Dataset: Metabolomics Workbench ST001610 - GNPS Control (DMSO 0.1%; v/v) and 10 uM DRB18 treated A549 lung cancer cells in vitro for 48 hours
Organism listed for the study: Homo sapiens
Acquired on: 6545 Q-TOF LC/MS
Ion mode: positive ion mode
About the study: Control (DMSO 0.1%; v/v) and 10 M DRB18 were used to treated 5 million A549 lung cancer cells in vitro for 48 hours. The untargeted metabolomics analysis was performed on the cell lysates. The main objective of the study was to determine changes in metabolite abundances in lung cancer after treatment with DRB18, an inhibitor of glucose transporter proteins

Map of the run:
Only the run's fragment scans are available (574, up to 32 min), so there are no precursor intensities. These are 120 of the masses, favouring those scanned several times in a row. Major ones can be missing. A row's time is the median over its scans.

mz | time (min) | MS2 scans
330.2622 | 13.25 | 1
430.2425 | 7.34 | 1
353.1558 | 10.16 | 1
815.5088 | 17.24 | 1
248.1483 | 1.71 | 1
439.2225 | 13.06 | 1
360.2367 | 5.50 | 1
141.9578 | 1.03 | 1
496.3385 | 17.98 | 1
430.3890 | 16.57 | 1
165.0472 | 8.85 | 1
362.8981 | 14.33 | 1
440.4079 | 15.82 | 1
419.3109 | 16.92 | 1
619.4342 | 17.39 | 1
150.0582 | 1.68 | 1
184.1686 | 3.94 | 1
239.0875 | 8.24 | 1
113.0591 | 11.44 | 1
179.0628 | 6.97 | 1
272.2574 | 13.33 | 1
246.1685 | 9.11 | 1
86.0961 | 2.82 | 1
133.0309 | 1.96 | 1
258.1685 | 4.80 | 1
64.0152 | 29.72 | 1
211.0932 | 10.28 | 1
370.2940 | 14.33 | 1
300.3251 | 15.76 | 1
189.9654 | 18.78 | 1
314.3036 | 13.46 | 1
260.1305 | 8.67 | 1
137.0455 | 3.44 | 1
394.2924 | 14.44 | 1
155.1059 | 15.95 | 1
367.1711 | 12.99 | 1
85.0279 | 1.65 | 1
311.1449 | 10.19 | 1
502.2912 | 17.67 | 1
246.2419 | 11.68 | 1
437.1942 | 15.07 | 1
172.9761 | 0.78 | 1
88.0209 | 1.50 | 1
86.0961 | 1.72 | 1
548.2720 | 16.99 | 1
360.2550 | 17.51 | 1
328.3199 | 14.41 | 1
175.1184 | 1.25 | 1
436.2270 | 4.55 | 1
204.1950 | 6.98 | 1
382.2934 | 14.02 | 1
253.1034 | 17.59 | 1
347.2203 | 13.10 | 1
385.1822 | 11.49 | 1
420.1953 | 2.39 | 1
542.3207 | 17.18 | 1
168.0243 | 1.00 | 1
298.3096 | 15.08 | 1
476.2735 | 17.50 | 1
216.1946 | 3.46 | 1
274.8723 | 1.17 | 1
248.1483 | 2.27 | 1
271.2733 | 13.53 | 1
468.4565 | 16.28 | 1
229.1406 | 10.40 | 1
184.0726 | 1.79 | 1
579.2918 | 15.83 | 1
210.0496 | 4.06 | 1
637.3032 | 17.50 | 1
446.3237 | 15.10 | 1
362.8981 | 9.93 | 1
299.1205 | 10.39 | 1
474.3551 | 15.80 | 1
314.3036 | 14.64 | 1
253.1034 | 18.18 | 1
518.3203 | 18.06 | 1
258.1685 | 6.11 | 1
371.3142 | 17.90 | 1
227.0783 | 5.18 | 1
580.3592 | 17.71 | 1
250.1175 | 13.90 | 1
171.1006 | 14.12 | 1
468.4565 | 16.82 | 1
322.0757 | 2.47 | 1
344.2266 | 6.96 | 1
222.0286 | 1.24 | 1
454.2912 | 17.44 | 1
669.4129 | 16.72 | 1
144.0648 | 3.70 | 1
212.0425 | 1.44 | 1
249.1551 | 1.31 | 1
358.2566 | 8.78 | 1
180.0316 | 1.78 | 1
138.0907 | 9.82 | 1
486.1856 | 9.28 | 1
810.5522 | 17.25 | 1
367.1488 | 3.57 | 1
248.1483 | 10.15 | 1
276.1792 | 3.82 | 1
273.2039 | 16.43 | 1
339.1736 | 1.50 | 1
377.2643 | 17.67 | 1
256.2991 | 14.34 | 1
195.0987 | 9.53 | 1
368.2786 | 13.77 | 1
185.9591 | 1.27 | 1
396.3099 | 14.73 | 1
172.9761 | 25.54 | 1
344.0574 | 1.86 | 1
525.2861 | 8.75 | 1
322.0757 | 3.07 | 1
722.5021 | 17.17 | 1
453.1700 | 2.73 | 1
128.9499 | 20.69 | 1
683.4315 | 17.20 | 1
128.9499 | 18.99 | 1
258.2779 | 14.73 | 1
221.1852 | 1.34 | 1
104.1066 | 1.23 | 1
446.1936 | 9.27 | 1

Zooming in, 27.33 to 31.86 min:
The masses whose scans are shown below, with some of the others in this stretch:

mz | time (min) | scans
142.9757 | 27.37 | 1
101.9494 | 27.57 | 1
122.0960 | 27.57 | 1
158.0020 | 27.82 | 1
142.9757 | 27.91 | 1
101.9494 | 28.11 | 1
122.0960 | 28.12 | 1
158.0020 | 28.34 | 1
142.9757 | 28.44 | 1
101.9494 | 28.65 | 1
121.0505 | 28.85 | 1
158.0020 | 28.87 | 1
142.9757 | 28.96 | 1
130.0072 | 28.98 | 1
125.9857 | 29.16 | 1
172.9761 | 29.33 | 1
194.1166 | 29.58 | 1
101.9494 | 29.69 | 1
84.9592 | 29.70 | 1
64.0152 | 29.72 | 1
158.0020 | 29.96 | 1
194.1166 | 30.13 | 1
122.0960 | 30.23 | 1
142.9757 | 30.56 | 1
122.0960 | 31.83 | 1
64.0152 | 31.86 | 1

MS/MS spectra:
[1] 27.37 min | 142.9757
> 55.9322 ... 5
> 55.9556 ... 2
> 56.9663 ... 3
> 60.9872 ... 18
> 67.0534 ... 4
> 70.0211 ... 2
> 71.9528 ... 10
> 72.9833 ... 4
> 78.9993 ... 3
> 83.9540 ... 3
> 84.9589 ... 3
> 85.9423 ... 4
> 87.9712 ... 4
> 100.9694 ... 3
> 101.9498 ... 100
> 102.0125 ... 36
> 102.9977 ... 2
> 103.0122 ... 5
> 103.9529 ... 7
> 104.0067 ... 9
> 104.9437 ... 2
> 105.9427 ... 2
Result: Reads as inorganic or metal-containing ion. Estimated probability 0.80.

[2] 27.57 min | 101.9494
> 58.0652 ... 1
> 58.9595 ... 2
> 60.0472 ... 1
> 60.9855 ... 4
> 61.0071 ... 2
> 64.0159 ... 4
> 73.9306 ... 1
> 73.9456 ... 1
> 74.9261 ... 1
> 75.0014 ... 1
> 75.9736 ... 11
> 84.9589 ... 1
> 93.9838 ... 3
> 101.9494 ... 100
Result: Reads as inorganic or metal-containing ion. Estimated probability 0.80.

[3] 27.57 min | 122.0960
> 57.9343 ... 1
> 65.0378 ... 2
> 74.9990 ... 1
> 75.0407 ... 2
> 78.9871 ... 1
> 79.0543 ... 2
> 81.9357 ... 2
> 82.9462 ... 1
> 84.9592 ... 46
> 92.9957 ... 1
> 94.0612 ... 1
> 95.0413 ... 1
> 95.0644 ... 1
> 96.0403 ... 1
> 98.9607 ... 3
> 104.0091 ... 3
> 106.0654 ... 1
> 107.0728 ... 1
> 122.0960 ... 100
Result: Best ion formula, uncertain: C8H12N+.

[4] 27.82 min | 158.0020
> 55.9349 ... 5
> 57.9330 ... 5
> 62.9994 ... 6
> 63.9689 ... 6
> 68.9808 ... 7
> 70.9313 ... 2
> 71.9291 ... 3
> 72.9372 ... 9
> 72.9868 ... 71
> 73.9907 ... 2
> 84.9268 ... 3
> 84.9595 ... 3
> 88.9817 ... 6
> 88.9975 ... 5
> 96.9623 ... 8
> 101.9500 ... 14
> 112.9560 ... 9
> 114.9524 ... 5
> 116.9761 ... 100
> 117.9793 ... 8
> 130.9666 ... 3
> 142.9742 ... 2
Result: Reads as inorganic or metal-containing ion. Estimated probability 0.80.

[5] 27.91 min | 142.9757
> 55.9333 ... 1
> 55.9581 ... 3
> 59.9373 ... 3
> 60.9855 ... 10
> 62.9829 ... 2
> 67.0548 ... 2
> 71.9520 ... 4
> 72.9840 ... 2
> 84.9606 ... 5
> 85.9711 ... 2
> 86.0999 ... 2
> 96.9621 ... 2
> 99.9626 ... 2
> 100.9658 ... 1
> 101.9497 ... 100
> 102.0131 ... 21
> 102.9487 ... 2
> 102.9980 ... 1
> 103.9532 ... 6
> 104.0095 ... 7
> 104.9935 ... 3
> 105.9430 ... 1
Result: Reads as inorganic or metal-containing ion. Estimated probability 0.80.

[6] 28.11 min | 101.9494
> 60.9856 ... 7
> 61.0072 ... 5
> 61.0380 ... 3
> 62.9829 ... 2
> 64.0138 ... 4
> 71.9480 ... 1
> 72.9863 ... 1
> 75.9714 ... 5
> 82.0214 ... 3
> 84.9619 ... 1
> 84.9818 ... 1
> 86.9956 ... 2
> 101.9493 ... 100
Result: Reads as inorganic or metal-containing ion. This scan alone may not settle the call. Estimated probability 0.61.

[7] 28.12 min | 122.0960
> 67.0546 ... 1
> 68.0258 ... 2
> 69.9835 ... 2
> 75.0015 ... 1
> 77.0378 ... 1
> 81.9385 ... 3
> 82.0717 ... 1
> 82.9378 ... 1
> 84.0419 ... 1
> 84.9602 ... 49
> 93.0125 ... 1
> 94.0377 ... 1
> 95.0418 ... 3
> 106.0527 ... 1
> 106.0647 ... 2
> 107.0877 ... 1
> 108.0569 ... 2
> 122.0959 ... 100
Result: Best ion formula, uncertain: C8H12N+.

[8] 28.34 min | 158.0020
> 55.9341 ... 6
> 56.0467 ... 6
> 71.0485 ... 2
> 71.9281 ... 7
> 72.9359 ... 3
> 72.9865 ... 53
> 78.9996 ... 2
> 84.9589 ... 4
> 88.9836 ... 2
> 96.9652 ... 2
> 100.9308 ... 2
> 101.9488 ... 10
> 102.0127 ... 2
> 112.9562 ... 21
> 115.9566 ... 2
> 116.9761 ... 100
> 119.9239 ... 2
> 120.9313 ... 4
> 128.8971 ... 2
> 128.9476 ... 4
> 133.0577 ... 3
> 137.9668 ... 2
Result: Reads as inorganic or metal-containing ion. Estimated probability 0.80.

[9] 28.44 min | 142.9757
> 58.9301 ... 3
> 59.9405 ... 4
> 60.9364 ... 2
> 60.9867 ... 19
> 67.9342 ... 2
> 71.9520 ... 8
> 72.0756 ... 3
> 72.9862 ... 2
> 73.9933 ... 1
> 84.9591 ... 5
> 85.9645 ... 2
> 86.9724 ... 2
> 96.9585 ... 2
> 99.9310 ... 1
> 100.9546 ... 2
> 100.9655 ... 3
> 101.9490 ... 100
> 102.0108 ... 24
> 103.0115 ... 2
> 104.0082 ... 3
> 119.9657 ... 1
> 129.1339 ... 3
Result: Reads as inorganic or metal-containing ion. Estimated probability 0.80.

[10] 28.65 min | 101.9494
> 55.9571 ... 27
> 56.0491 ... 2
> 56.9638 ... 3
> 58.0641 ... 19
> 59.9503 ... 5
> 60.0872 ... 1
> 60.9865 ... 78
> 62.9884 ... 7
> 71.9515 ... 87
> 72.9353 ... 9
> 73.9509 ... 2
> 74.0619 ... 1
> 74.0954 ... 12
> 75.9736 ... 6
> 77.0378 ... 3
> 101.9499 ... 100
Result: Reads as inorganic or metal-containing ion. This scan alone may not settle the call. Estimated probability 0.74.

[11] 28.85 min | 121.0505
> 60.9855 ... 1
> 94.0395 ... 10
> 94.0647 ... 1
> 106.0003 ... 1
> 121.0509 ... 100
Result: [M+H]+ of C5H4N4; best candidate, uncertain: Purine, c1ncc2nc[nH]c2n1. Estimated probability 0.60.
Fragment ions:
  94.0395 C4H4N3+ loss of HCN
  121.0509 C5H5N4+ (precursor)
Structure candidates for C5H4N4 [M+H]+, most likely first:
  Purine, c1ncc2nc[nH]c2n1 60%
  2H-imidazo[4,5-b]pyrazine, c1cnc2c(n1)=NCN=2 3%
  not listed 37%

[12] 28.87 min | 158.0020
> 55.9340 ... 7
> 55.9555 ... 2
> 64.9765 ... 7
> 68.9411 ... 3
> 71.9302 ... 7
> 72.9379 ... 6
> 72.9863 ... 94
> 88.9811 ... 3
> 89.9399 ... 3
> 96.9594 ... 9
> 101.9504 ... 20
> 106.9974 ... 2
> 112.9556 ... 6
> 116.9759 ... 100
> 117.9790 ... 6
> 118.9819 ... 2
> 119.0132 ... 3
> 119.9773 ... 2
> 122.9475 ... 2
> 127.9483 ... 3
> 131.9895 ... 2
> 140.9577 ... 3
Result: Reads as inorganic or metal-containing ion. Estimated probability 0.80.

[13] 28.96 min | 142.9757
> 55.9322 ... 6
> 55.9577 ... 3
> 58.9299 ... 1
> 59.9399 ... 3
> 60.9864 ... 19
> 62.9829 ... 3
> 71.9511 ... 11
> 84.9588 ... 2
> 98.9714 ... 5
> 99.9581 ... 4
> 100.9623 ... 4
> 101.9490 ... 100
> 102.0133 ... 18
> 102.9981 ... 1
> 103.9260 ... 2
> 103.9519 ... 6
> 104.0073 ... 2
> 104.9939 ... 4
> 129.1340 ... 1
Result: Reads as inorganic or metal-containing ion. Estimated probability 0.80.

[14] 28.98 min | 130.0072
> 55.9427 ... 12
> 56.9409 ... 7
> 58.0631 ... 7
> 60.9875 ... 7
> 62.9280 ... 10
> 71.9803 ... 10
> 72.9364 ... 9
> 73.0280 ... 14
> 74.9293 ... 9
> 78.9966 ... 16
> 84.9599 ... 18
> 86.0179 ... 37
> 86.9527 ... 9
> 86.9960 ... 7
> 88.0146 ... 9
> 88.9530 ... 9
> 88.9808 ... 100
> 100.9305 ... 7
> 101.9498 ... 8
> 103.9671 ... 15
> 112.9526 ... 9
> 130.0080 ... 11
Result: Mass differences fit CO2 to 86.0179. No confident formula. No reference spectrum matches.

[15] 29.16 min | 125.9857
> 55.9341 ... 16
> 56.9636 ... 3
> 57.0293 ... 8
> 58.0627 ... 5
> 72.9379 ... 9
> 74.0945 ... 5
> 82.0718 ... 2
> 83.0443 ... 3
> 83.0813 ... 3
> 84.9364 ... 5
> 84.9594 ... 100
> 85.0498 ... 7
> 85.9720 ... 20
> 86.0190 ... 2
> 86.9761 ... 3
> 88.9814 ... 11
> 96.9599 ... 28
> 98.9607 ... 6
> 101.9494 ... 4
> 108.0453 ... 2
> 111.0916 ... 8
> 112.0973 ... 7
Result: Reads as inorganic or metal-containing ion. Estimated probability 0.80.

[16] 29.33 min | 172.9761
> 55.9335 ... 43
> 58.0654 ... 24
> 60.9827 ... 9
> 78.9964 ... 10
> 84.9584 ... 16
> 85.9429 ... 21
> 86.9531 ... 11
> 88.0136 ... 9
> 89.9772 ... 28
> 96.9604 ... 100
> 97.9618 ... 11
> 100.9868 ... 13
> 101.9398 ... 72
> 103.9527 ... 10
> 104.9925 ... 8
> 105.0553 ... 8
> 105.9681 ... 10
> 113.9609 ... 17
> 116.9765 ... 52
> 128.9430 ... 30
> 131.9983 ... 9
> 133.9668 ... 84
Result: Reads as inorganic or metal-containing ion. Estimated probability 0.80.

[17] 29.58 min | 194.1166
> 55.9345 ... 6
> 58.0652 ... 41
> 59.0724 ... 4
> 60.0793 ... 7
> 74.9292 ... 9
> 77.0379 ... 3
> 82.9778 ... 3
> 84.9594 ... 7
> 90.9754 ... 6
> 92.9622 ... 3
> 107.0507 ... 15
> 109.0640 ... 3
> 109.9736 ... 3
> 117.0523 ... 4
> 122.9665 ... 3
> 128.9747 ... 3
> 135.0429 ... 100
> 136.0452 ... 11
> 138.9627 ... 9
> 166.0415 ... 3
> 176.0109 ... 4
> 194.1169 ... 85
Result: Ion C11H16NO2+, likely [M+H]+ of C11H15NO2; structure open. This scan alone may not settle the call. Estimated probability 0.81.
Fragment ions:
  58.0652 C3H8N+
  135.0429 C8H7O2+ loss of C3H9N
  194.1169 C11H16NO2+ (precursor)

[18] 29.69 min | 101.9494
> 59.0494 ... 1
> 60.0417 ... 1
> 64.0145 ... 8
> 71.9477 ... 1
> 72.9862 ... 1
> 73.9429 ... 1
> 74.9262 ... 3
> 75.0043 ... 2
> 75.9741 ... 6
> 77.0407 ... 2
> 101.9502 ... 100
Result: Reads as inorganic or metal-containing ion. Estimated probability 0.80.

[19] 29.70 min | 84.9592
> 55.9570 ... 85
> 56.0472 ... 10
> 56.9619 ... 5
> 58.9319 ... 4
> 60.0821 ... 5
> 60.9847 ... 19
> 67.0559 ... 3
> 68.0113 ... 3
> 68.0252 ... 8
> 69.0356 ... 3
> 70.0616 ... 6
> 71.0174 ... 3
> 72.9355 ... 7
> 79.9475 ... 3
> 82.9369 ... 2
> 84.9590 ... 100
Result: Reads as inorganic or metal-containing ion. Estimated probability 0.80.

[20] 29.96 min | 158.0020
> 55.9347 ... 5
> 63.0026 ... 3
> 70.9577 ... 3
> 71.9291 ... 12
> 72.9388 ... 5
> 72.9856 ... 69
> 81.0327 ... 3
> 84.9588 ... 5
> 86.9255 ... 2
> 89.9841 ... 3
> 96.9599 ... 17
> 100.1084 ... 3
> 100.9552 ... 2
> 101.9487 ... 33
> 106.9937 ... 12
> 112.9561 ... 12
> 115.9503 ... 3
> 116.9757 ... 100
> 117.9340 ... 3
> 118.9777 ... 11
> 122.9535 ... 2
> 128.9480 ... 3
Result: Reads as inorganic or metal-containing ion. Estimated probability 0.80.

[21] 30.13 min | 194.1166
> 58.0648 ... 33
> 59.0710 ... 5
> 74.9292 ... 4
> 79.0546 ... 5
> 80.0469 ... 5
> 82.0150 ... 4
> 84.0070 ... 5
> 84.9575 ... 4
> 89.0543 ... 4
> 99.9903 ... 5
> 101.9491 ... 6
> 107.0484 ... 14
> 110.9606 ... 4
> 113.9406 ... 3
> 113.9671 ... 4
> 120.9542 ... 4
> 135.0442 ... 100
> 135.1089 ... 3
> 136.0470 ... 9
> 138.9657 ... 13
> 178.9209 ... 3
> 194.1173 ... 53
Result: Best ion formula, uncertain: C11H16NO2+. This spectrum alone may not be enough to confirm it. Estimated probability 0.54.
Fragment ions:
  58.0648 C3H8N+
  79.0546 C6H7+
  84.0070 C3H2NO2+
  107.0484 C7H7O+ loss of C4H9NO
  135.0442 C8H7O2+ loss of C3H9N
  194.1173 C11H16NO2+ (precursor)

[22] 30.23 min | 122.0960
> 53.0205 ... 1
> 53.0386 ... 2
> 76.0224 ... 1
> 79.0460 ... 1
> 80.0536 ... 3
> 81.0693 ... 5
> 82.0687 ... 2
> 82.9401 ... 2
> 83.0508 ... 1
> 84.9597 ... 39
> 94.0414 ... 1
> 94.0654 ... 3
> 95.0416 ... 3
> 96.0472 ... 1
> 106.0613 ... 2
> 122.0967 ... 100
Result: Best ion formula, uncertain: C8H12N+. This scan alone may not settle the call.

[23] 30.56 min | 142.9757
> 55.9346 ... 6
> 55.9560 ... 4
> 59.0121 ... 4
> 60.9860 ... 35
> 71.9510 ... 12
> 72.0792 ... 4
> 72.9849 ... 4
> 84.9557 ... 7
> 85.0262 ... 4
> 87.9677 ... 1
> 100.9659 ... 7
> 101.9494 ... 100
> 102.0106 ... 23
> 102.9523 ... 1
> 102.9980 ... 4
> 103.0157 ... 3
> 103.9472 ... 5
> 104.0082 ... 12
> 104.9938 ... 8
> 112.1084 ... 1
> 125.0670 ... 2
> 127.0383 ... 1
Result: Reads as inorganic or metal-containing ion. Estimated probability 0.80.

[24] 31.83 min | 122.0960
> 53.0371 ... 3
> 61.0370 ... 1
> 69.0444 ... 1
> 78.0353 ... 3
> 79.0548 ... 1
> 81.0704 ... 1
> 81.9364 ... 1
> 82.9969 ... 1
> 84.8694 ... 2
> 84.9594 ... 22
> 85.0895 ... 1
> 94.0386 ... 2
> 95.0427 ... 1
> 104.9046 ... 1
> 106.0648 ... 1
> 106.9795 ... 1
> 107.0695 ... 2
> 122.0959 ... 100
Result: Best ion formula, uncertain: C8H12N+.

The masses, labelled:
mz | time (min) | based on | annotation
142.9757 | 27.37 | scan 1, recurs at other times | probably an inorganic or metal-containing ion (perhaps background, or a peak's tail)
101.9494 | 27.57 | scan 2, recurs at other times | probably an inorganic or metal-containing ion (perhaps background, or a peak's tail)
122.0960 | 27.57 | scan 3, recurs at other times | tentatively C8H12N+ (perhaps background, or a peak's tail)
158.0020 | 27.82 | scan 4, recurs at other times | probably an inorganic or metal-containing ion (perhaps background, or a peak's tail)
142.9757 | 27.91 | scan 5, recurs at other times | probably an inorganic or metal-containing ion (perhaps background, or a peak's tail)
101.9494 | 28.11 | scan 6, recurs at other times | probably an inorganic or metal-containing ion (perhaps background, or a peak's tail)
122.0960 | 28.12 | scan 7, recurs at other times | tentatively C8H12N+ (perhaps background, or a peak's tail)
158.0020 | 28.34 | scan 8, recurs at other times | probably an inorganic or metal-containing ion (perhaps background, or a peak's tail)
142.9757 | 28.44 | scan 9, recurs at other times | probably an inorganic or metal-containing ion (perhaps background, or a peak's tail)
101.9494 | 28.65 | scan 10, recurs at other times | probably an inorganic or metal-containing ion (perhaps background, or a peak's tail)
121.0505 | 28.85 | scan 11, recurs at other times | tentatively Purine, C5H4N4 [M+H]+ (perhaps background, or a peak's tail)
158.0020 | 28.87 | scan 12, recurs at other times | probably an inorganic or metal-containing ion (perhaps background, or a peak's tail)
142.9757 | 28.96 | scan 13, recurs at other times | probably an inorganic or metal-containing ion (perhaps background, or a peak's tail)
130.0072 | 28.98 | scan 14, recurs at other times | unknown (perhaps background, or a peak's tail)
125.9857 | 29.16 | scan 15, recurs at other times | probably an inorganic or metal-containing ion (perhaps background, or a peak's tail)
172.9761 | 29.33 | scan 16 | probably an inorganic or metal-containing ion
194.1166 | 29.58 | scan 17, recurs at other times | probably C11H15NO2 [M+H]+ (perhaps background, or a peak's tail)
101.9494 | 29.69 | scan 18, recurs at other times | probably an inorganic or metal-containing ion (perhaps background, or a peak's tail)
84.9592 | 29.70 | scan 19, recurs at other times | probably an inorganic or metal-containing ion (perhaps background, or a peak's tail)
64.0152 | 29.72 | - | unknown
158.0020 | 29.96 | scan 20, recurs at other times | probably an inorganic or metal-containing ion (perhaps background, or a peak's tail)
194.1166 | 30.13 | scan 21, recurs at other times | tentatively C11H16NO2+ (perhaps background, or a peak's tail)
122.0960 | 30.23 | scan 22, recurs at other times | tentatively C8H12N+ (perhaps background, or a peak's tail)
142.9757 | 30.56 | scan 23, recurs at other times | probably an inorganic or metal-containing ion (perhaps background, or a peak's tail)
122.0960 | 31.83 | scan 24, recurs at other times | tentatively C8H12N+ (perhaps background, or a peak's tail)
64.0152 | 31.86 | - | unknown